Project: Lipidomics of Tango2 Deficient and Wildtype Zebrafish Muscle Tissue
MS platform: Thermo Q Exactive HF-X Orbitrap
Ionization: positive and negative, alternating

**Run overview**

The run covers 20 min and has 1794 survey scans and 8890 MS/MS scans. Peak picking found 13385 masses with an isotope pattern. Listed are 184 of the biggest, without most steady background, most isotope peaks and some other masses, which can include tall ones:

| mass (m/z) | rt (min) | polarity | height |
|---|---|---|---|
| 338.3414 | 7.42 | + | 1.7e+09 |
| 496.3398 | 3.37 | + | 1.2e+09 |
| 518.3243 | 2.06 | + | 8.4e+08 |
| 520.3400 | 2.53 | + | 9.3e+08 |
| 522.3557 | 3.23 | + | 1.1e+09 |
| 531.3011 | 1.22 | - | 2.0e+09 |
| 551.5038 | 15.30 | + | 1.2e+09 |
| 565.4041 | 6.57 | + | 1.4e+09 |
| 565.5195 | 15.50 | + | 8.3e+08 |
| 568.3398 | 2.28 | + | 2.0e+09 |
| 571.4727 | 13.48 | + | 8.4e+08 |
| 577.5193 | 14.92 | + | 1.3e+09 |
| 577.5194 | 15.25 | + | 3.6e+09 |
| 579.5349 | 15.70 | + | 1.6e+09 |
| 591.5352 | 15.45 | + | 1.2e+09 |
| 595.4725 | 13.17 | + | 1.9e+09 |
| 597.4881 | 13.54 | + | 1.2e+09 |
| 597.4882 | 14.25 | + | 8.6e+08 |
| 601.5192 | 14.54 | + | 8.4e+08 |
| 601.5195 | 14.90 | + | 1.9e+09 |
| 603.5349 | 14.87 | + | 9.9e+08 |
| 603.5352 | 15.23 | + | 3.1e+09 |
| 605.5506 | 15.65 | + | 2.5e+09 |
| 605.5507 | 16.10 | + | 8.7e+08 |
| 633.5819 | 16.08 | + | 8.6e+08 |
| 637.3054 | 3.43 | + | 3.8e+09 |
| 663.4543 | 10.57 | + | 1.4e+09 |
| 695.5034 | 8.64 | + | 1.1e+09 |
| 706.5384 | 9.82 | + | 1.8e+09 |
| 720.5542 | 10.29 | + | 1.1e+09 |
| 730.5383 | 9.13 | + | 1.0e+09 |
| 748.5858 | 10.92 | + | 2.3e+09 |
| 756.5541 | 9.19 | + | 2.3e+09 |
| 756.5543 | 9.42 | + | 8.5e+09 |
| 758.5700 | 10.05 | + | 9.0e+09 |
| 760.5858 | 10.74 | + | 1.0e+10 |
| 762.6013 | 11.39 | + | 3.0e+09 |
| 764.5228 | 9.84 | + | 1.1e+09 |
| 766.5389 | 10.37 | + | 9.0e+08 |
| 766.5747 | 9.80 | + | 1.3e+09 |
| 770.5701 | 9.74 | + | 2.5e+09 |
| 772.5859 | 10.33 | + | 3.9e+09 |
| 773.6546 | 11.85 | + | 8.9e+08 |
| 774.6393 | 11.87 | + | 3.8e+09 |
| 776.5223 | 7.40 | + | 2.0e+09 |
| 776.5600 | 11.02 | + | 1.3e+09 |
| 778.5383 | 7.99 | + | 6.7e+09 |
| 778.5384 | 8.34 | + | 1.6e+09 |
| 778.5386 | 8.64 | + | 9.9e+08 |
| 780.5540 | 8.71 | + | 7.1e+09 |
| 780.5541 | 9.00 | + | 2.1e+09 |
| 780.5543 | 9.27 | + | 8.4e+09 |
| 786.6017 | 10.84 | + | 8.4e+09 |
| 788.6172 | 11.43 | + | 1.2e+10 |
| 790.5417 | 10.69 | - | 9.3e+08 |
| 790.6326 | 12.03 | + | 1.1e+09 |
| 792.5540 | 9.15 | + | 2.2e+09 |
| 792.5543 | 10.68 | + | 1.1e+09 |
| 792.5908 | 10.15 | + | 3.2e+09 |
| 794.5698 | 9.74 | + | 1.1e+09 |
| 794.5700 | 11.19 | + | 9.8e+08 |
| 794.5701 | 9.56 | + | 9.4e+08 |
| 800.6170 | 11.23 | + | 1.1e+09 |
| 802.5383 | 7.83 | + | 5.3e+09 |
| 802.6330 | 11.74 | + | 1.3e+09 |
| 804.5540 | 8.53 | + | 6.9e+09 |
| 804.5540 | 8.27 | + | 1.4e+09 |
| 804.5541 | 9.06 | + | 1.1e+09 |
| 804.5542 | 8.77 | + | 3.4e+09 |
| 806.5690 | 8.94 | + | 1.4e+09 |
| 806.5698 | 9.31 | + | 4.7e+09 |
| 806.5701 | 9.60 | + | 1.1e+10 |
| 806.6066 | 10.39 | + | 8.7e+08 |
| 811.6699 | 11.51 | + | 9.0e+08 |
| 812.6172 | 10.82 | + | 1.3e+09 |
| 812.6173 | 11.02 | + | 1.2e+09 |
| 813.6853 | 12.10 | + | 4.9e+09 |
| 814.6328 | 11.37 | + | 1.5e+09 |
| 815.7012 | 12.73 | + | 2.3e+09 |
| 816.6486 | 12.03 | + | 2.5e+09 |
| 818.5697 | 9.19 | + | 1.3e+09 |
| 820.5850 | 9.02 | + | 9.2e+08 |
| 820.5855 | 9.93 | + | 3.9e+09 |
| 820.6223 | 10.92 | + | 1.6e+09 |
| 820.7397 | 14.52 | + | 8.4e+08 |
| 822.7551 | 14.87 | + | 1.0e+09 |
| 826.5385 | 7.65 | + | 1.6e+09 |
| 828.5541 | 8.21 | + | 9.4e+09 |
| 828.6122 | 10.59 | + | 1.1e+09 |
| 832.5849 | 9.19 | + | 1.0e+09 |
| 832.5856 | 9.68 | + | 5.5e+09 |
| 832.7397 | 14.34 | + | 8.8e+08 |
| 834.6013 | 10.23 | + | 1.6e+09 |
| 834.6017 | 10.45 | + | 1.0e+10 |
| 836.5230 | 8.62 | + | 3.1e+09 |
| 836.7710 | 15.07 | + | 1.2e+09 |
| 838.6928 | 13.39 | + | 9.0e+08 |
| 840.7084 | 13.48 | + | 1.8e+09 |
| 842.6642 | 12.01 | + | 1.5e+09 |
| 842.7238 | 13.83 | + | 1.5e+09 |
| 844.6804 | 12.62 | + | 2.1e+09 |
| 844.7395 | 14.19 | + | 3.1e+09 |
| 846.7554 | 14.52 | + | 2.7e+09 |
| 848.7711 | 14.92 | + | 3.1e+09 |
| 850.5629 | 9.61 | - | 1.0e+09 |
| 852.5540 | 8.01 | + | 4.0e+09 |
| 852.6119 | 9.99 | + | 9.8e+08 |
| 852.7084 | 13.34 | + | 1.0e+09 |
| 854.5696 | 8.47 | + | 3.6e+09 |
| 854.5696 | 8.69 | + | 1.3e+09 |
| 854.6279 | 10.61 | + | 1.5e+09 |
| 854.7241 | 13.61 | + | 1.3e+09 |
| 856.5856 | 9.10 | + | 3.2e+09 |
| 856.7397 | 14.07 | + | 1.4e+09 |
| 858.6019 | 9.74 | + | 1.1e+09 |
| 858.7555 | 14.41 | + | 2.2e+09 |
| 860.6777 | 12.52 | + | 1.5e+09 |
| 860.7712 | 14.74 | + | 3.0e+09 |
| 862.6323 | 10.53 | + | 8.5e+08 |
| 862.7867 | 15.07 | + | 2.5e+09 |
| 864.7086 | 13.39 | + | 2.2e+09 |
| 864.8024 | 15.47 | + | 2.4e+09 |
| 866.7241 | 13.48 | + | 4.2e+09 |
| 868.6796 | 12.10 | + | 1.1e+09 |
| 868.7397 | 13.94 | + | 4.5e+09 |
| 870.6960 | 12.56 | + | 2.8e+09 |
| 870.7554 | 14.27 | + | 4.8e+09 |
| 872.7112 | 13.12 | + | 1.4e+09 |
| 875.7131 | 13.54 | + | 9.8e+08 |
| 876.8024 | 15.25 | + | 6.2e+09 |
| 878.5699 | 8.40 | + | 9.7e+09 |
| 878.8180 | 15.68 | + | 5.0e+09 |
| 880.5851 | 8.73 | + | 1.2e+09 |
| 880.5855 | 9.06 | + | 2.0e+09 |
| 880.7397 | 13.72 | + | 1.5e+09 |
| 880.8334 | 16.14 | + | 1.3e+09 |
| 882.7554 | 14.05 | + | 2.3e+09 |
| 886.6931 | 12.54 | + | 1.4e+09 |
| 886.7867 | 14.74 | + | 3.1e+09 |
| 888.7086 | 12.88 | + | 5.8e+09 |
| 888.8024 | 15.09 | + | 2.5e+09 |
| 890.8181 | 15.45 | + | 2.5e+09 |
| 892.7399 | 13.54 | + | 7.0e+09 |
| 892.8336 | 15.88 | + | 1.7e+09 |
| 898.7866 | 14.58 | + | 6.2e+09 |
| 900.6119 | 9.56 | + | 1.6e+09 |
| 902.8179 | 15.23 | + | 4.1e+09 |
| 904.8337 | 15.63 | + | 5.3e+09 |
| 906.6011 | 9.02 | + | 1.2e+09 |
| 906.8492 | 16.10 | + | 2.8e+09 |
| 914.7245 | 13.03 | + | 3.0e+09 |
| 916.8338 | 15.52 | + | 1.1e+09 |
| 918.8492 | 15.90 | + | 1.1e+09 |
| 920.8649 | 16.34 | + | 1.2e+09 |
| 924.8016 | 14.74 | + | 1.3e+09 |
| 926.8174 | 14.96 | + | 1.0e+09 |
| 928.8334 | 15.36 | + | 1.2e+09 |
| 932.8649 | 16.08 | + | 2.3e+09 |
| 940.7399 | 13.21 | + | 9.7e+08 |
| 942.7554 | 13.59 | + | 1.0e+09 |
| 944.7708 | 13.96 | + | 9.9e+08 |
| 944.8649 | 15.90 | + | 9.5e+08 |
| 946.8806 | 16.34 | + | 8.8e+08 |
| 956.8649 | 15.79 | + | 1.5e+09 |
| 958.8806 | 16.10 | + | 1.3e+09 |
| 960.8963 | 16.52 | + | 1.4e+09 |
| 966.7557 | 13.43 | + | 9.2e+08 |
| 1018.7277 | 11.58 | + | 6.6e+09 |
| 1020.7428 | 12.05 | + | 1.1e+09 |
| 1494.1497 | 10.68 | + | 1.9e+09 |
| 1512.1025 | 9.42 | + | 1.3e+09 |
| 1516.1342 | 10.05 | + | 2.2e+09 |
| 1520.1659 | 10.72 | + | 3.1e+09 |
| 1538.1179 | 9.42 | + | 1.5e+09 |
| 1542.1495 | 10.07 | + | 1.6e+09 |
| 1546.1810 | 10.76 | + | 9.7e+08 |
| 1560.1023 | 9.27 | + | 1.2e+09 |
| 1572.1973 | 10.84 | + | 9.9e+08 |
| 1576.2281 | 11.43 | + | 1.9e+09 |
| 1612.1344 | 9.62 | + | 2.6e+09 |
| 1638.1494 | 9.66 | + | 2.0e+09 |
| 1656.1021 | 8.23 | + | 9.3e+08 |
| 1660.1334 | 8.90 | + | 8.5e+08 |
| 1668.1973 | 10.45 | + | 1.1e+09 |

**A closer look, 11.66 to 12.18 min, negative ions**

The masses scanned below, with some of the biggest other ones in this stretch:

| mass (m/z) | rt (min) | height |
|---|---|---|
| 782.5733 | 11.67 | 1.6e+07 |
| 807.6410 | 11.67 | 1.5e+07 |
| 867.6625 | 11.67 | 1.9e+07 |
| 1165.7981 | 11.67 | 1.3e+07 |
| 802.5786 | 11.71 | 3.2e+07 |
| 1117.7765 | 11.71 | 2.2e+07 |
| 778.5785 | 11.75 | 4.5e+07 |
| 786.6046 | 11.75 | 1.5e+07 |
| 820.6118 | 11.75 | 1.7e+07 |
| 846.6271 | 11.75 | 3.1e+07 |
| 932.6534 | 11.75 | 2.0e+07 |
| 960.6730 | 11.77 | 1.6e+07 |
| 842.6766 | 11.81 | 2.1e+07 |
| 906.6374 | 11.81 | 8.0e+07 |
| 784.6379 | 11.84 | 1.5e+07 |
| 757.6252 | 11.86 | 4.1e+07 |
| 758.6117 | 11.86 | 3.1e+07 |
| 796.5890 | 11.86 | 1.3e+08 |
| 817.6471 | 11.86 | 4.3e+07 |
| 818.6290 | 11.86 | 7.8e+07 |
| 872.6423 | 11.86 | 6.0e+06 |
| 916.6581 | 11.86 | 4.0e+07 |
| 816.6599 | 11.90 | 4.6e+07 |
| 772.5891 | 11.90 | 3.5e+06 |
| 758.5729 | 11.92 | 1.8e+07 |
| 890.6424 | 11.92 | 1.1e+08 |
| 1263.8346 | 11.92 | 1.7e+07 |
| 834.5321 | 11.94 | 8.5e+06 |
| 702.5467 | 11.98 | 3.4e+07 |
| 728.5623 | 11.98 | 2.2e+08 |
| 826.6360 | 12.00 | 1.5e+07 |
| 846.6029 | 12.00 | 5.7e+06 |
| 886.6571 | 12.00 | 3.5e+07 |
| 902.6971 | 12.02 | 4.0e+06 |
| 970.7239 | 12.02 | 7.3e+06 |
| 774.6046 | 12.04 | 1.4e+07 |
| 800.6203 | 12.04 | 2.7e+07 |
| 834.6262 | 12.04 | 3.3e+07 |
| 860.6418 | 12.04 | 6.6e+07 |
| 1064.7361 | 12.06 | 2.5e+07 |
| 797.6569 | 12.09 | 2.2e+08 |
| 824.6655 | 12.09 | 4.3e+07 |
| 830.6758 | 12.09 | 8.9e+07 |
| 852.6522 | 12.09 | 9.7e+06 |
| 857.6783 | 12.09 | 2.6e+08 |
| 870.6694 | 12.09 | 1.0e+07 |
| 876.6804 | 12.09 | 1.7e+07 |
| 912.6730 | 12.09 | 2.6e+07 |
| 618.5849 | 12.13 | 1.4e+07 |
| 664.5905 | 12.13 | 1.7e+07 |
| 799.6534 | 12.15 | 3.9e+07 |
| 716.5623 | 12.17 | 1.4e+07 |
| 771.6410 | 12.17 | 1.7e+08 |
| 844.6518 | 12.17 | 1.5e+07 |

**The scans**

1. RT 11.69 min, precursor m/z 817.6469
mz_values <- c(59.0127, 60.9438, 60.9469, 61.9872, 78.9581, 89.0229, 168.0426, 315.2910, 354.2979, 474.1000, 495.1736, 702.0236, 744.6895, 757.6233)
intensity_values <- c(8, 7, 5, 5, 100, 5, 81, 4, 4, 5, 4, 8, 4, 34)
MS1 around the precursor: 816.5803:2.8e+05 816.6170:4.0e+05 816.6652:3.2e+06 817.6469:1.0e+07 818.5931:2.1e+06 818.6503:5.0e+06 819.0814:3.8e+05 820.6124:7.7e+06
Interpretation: [M+HCOO]- of SM 39:1;O2, C44H89N2O6P (rule-based lipid annotation).
Peak assignments:
- m/z 757.6233 C43H86N2O6P- (C2H4O2 lost)
- m/z 315.2910 C19H39O3-
- m/z 168.0426 C8H8O4-•

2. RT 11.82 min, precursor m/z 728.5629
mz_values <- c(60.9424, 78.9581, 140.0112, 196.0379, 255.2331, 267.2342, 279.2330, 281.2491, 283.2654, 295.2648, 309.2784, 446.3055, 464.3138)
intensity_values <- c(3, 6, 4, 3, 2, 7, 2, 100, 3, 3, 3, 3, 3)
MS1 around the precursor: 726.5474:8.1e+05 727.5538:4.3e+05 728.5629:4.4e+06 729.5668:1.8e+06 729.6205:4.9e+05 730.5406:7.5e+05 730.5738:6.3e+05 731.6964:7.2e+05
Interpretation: Tentative composition C41H79NO7P-. Estimated probability 0.66. Likely class: Glycerophospholipids.
Peak assignments:
- m/z 281.2491 C18H33O2-
- m/z 267.2342 C17H31O2-

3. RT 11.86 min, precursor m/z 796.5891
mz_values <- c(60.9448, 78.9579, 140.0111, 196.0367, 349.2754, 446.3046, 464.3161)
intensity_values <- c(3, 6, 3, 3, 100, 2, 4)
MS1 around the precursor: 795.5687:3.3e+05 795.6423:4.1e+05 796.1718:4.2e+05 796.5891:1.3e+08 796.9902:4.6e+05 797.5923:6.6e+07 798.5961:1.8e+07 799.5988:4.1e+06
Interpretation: Ion C45H83NO8P-, likely [M-H]- of C45H84NO8P; structure open. Estimated probability 0.93.
Peak assignments:
- m/z 349.2754 C22H37O3-
Chance of each structure for C45H84NO8P [M-H]-:
- CCCCCCCCCCCCCCCCC=COC(COC(=O)CCCCCCCCCCc1oc(CCCCC)c(C)c1C)COP(=O)(O)OCCN (in silico) 0.09
- CCCCCCCCCCCCCCCCC=COCC(COP(=O)(O)OCCN)OC(=O)CCCCCCCCCCc1oc(CCCCC)c(C)c1C (in silico) 0.04
- other 0.87

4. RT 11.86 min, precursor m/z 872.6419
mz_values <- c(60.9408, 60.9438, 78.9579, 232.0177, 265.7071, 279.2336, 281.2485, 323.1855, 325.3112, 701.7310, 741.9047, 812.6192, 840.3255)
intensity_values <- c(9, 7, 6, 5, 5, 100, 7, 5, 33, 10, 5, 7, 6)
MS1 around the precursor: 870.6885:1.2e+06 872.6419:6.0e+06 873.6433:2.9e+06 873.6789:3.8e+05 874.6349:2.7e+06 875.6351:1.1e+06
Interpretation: Fragments are those of a phosphatidylcholine. Mass fits PC 18:2_21:0, C47H90NO8P, as [M+HCOO]-.
Peak assignments:
- m/z 812.6192 C46H87NO8P- (C2H4O2 lost)
- m/z 279.2336 C18H31O2-
- m/z 232.0177 C11H7NO3P-

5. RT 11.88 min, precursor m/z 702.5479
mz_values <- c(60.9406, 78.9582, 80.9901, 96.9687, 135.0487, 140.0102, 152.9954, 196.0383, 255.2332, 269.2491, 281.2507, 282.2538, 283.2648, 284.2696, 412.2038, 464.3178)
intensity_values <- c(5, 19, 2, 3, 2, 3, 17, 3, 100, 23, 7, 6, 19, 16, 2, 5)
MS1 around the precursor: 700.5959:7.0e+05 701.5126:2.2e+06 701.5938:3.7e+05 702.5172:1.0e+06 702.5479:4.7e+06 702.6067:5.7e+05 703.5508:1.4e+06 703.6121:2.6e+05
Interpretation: Ion C39H77NO7P-, likely [M-H]- of C39H78NO7P; structure open. Estimated probability 0.93. Likely class: Glycerophospholipids.
Peak assignments:
- m/z 464.3178 C23H47NO6P-
- m/z 283.2648 C18H35O2-
- m/z 281.2507 C18H33O2-
- m/z 269.2491 C17H33O2-
- m/z 255.2332 C16H31O2-

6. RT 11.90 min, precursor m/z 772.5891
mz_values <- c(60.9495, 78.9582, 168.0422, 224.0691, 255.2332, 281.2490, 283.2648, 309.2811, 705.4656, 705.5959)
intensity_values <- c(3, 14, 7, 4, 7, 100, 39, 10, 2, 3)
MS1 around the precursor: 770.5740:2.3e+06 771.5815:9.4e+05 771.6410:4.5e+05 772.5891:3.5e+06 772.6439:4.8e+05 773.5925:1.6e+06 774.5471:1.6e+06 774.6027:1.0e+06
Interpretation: Ion C43H83NO8P-, likely [M-H]- of C43H84NO8P; structure open. Estimated probability 0.98. Likely class: Glycerophospholipids.
Peak assignments:
- m/z 309.2811 C20H37O2-
- m/z 283.2648 C18H35O2-
- m/z 281.2490 C18H33O2-
- m/z 255.2332 C16H31O2-
Chance of each structure for C43H84NO8P [M-H]-:
- PE-NMe2(18:1(11Z)/18:0), CCCCCCC=CCCCCCCCCCC(=O)OCC(COP(=O)(O)OCCN(C)C)OC(=O)CCCCCCCCCCCCCCCCC 0.07
- CCCCCCCCC=CCCCCCCCC(=O)OC(COC(=O)CCCCCCCCCCCCCCCCC)COP(=O)([O-])OC[N+](C)(C)C 0.04
- other 0.89

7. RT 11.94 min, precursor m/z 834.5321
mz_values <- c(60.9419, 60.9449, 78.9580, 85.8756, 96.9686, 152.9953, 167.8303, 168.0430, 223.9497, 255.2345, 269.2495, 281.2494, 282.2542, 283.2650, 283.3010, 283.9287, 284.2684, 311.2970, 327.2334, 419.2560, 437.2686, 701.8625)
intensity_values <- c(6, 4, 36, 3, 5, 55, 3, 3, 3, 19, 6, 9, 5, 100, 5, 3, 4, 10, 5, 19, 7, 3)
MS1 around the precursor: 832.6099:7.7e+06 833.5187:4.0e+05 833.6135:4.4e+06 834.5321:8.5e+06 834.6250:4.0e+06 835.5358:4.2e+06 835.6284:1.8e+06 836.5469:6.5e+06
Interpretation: Ion C46H77NO10P-, likely [M-H]- of C46H78NO10P; structure open. Estimated probability 0.95. Likely class: Glycerophospholipids.
Peak assignments:
- m/z 437.2686 C21H42O7P-
- m/z 311.2970 C20H39O2-
- m/z 283.3010 C19H39O-
- m/z 283.2650 C18H35O2-
- m/z 281.2494 C18H33O2-
- m/z 269.2495 C17H33O2-
- m/z 255.2345 C16H31O2-

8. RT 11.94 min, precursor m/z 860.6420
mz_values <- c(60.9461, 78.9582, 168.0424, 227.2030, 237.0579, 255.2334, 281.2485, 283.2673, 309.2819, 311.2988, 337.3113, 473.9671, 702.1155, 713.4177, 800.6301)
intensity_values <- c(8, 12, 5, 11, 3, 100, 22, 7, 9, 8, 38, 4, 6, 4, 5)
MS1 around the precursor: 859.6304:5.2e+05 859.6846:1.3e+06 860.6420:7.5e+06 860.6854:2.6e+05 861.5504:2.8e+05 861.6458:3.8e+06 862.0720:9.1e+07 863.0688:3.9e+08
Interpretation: Lipid PC 38:1 (C46H90NO8P, [M+HCOO]-); chains and positions are not fixed. Estimated probability 0.96.
Peak assignments:
- m/z 309.2819 C20H37O2-
- m/z 255.2334 C16H31O2-
- m/z 227.2030 C14H27O2-

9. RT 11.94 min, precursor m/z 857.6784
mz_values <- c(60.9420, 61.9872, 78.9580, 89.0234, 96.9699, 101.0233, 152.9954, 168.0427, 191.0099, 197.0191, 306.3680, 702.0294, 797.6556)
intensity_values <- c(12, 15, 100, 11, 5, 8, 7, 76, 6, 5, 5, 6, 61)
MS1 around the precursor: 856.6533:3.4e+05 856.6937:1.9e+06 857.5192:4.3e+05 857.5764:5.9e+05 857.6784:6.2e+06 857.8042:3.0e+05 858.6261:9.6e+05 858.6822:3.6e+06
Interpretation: sphingomyelin; SM 42:2;O2; C47H93N2O6P; [M+HCOO]-.
Peak assignments:
- m/z 797.6556 C46H90N2O6P- (C2H4O2 lost)
- m/z 168.0427 C8H8O4-•
- m/z 96.9699 H2O4P-

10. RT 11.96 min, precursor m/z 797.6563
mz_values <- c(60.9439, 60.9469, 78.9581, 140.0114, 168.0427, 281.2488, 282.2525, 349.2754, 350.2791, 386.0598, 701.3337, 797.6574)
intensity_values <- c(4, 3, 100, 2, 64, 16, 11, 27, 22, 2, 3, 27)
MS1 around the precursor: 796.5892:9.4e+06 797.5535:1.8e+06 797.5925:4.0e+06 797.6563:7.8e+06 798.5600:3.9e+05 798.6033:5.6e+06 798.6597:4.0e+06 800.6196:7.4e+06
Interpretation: Comes out with scan 9, whose fragments include this mass, so it may be a piece formed before the scan. From this scan alone: Tentative composition C46H90N2O6P-. A better scan would help confirm this.

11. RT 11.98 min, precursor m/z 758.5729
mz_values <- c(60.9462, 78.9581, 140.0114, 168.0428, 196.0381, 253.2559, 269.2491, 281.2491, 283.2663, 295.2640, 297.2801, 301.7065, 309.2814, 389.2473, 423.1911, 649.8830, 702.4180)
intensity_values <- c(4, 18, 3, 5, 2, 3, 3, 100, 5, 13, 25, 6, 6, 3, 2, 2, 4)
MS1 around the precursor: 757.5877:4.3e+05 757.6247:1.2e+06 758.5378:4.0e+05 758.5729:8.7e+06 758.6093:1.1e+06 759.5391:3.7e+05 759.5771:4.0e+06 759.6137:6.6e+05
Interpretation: Level 3: PE 18:1_19:0 | C42H82NO8P | [M-H]-.
Peak assignments:
- m/z 309.2814 C20H37O2-
- m/z 297.2801 C19H37O2-
- m/z 283.2663 C18H35O2-
- m/z 281.2491 C18H33O2-

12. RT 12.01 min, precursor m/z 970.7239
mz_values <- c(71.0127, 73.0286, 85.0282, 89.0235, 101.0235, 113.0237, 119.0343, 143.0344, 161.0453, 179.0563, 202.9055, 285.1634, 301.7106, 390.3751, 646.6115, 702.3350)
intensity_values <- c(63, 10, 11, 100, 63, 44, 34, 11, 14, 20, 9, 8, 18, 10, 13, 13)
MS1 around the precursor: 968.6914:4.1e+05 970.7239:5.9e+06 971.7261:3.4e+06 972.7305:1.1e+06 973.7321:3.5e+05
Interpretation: The ion is C54H100NO13-. A better scan would help confirm this.

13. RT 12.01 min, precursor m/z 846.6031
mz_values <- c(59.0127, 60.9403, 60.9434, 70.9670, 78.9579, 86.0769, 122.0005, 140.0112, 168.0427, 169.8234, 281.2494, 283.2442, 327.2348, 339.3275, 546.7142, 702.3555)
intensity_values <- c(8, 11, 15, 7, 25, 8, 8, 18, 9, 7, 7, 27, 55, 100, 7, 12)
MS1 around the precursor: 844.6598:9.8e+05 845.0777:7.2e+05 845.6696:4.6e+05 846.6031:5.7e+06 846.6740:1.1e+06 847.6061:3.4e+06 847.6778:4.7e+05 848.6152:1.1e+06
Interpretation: [M-H]- of PE 22:0_22:6, C49H86NO8P (rule-based lipid annotation).
Peak assignments:
- m/z 339.3275 C22H43O2-
- m/z 327.2348 C22H31O2-
- m/z 283.2442 C21H31-
- m/z 281.2494 C18H33O2-
- m/z 140.0112 C6H4O4-•

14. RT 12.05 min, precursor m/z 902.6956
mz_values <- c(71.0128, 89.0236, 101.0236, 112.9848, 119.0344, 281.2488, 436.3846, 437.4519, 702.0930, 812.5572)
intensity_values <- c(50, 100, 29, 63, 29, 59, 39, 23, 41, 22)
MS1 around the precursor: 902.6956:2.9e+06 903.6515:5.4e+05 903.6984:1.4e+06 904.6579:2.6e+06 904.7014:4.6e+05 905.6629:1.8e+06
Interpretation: Tentative composition C50H96NO12-.

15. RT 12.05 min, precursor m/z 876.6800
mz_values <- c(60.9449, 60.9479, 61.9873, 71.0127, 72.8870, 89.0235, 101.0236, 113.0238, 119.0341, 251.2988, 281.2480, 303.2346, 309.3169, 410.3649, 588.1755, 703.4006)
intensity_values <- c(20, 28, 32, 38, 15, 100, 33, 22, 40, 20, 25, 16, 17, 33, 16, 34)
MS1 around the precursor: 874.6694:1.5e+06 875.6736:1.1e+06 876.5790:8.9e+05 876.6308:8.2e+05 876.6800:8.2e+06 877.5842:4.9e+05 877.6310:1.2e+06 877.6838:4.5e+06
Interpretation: Tentative composition C48H94NO12-. A better scan would help confirm this.

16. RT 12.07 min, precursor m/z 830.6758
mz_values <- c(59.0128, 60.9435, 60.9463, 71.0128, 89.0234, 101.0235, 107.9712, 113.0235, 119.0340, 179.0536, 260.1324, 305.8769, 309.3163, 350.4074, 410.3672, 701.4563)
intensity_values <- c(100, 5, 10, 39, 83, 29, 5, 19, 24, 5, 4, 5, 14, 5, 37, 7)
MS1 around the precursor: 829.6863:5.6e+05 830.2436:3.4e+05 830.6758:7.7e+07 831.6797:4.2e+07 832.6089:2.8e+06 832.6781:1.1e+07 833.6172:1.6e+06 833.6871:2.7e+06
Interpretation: Tentative composition C47H92NO10-. Another ion of the same compound would help confirm this.

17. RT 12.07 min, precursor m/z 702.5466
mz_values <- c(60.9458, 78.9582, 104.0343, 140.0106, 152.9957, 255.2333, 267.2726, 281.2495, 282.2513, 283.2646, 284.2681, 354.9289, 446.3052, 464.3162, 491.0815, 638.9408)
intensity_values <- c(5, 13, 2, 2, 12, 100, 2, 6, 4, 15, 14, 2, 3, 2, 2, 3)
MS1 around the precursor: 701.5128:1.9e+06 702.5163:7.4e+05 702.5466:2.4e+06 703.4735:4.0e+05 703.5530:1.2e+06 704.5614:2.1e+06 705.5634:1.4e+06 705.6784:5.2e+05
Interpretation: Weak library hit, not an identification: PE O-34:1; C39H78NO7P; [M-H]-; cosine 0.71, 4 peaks.

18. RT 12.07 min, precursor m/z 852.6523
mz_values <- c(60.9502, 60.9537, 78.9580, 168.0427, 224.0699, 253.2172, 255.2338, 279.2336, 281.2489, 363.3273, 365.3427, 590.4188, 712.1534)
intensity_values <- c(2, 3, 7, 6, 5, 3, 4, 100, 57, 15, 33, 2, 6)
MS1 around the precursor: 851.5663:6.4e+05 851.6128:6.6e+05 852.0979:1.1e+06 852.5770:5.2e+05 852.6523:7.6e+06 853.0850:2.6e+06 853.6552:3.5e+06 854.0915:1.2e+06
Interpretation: Tentative composition C49H91NO8P-. Another ion of the same compound would help confirm this. Estimated probability 0.88.
Peak assignments:
- m/z 365.3427 C24H45O2-
- m/z 363.3273 C24H43O2-
- m/z 281.2489 C18H33O2-
- m/z 279.2336 C18H31O2-
- m/z 255.2338 C16H31O2-
- m/z 224.0699 C7H15NO5P-

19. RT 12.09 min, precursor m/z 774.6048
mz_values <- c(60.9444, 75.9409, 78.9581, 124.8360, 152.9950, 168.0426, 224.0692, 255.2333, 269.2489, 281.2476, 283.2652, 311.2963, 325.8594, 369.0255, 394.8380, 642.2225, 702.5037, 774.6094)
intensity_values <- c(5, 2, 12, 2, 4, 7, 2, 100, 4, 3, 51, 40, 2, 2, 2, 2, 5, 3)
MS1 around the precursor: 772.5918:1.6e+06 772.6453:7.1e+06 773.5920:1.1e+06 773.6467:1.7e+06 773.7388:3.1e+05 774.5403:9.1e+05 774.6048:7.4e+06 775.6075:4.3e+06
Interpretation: Ion C43H85NO8P-, likely [M-H]- of C43H86NO8P; structure open. Estimated probability 0.90.
Peak assignments:
- m/z 774.6094 C43H85NO8P- (precursor)
- m/z 311.2963 C20H39O2-
- m/z 283.2652 C18H35O2-
- m/z 255.2333 C16H31O2-

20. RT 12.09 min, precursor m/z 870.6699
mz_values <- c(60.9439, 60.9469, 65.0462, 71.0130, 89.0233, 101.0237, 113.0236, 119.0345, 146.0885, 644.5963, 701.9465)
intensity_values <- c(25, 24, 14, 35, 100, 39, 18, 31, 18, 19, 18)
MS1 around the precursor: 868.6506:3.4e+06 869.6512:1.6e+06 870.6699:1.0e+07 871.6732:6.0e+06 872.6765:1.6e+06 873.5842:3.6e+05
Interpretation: Tentative composition C49H92NO11-.

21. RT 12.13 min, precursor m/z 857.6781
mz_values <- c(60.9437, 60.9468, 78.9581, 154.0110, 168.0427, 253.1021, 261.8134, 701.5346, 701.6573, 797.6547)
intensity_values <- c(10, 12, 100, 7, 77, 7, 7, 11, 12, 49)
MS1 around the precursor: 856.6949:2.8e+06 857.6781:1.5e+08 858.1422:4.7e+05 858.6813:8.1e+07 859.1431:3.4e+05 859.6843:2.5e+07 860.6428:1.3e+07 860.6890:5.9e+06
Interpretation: SM 42:2;O2, C47H93N2O6P, [M+HCOO]-; sphingomyelin by its class-specific fragments. Only the total of carbons and double bonds is known.
Peak assignments:
- m/z 797.6547 C46H90N2O6P- (C2H4O2 lost)
- m/z 253.1021 C13H18O3P-
- m/z 168.0427 C8H8O4-•

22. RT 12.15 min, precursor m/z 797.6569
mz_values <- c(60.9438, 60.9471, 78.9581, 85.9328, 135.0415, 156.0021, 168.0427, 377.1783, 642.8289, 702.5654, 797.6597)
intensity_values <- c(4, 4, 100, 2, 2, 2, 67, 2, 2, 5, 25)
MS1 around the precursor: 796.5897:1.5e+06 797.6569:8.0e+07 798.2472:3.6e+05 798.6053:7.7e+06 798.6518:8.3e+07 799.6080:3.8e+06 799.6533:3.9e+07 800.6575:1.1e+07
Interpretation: This mass peaks at the same time as that of scan 9, which has this ion among its fragments, so it may be a piece formed before the scan. From this scan alone: Tentative composition C46H90N2O6P-. Another ion of the same compound would help confirm this.

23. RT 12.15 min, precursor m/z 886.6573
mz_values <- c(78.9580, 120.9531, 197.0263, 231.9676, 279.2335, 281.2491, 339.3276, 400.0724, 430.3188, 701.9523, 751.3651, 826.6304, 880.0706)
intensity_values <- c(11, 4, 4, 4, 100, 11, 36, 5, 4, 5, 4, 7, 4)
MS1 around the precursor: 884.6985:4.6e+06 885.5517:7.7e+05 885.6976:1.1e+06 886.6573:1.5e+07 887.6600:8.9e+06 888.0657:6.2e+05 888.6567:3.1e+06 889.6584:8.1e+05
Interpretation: Ion C49H93NO10P-, likely [M+HCOO]- of C48H92NO8P; structure open. Estimated probability 0.91. Likely class: Glycerophospholipids.
Peak assignments:
- m/z 430.3188 C23H44NO6-
- m/z 339.3276 C22H43O2-
- m/z 281.2491 C18H33O2-
- m/z 279.2335 C18H31O2-

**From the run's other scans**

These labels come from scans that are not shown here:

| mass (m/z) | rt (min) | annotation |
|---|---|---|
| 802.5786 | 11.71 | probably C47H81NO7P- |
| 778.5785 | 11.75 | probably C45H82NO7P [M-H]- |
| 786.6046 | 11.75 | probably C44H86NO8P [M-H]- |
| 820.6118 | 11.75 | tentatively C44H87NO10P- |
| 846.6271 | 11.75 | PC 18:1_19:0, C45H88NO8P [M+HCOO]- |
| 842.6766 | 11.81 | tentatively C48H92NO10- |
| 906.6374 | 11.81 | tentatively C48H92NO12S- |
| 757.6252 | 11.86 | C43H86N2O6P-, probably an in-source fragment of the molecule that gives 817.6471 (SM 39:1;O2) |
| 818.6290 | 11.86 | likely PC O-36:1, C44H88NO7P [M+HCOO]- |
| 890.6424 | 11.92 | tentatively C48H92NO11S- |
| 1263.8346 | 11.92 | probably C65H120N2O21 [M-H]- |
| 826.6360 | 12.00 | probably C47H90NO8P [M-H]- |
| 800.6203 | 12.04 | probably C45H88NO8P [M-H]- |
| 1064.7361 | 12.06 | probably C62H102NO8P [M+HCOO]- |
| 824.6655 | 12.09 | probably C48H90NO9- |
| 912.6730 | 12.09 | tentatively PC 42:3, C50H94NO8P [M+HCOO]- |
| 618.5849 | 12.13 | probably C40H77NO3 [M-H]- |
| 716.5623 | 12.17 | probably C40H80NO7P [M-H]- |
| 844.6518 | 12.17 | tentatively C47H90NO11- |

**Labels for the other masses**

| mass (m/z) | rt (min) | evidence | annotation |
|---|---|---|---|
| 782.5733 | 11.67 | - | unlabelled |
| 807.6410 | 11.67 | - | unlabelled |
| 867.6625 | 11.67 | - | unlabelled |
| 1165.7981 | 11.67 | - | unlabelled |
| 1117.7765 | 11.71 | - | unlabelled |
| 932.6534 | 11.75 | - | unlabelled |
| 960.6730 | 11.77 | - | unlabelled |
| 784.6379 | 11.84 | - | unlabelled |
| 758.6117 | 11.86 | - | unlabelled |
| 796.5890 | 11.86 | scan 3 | probably C45H84NO8P [M-H]- |
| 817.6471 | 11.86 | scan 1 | SM 39:1;O2, C44H89N2O6P [M+HCOO]- |
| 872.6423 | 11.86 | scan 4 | PC 18:2_21:0, C47H90NO8P [M+HCOO]- |
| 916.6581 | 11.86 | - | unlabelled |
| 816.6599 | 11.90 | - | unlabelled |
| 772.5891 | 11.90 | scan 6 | probably C43H84NO8P [M-H]- |
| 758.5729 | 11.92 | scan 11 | PE 18:1_19:0, C42H82NO8P [M-H]- |
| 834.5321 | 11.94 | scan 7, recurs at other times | probably C46H78NO10P [M-H]- (perhaps background, or a peak's tail) |
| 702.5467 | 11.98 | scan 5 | probably C39H78NO7P [M-H]- |
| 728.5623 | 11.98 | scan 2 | tentatively C41H79NO7P- |
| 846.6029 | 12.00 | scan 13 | PE 22:0_22:6, C49H86NO8P [M-H]- |
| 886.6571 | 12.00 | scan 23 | probably C48H92NO8P [M+HCOO]- |
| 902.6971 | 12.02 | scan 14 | tentatively C50H96NO12- |
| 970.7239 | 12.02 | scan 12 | probably C54H100NO13- |
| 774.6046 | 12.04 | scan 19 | probably C43H86NO8P [M-H]- |
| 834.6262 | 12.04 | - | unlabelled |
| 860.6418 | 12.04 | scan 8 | PC 38:1, C46H90NO8P [M+HCOO]- |
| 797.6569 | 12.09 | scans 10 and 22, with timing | C46H90N2O6P-, probably an in-source fragment of the molecule that gives 857.6783 (SM 42:2;O2) |
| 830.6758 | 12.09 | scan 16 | tentatively C47H92NO10- |
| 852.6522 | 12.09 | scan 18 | tentatively C49H91NO8P- |
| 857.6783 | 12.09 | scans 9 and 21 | SM 42:2;O2, C47H93N2O6P [M+HCOO]- |
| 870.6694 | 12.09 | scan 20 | tentatively C49H92NO11- |
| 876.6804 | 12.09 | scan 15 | tentatively C48H94NO12- |
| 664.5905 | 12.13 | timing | probably [M+HCOO]- of the molecule that gives 618.5849 (C40H77NO3) |
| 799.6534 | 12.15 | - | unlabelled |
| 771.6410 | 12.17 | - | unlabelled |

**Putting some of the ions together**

- At 11.86 min, 2 masses probably come from one molecule, SM 39:1;O2 (C44H89N2O6P): 817.6471 [M+HCOO]- and 757.6252 fragment.
- At 12.09 min, 2 masses probably come from one molecule, SM 42:2;O2 (C47H93N2O6P): 857.6783 [M+HCOO]- and 797.6569 fragment.
- At 12.13 min, 2 masses probably come from one molecule, C40H77NO3: 618.5849 [M-H]- and 664.5905 [M+HCOO]-.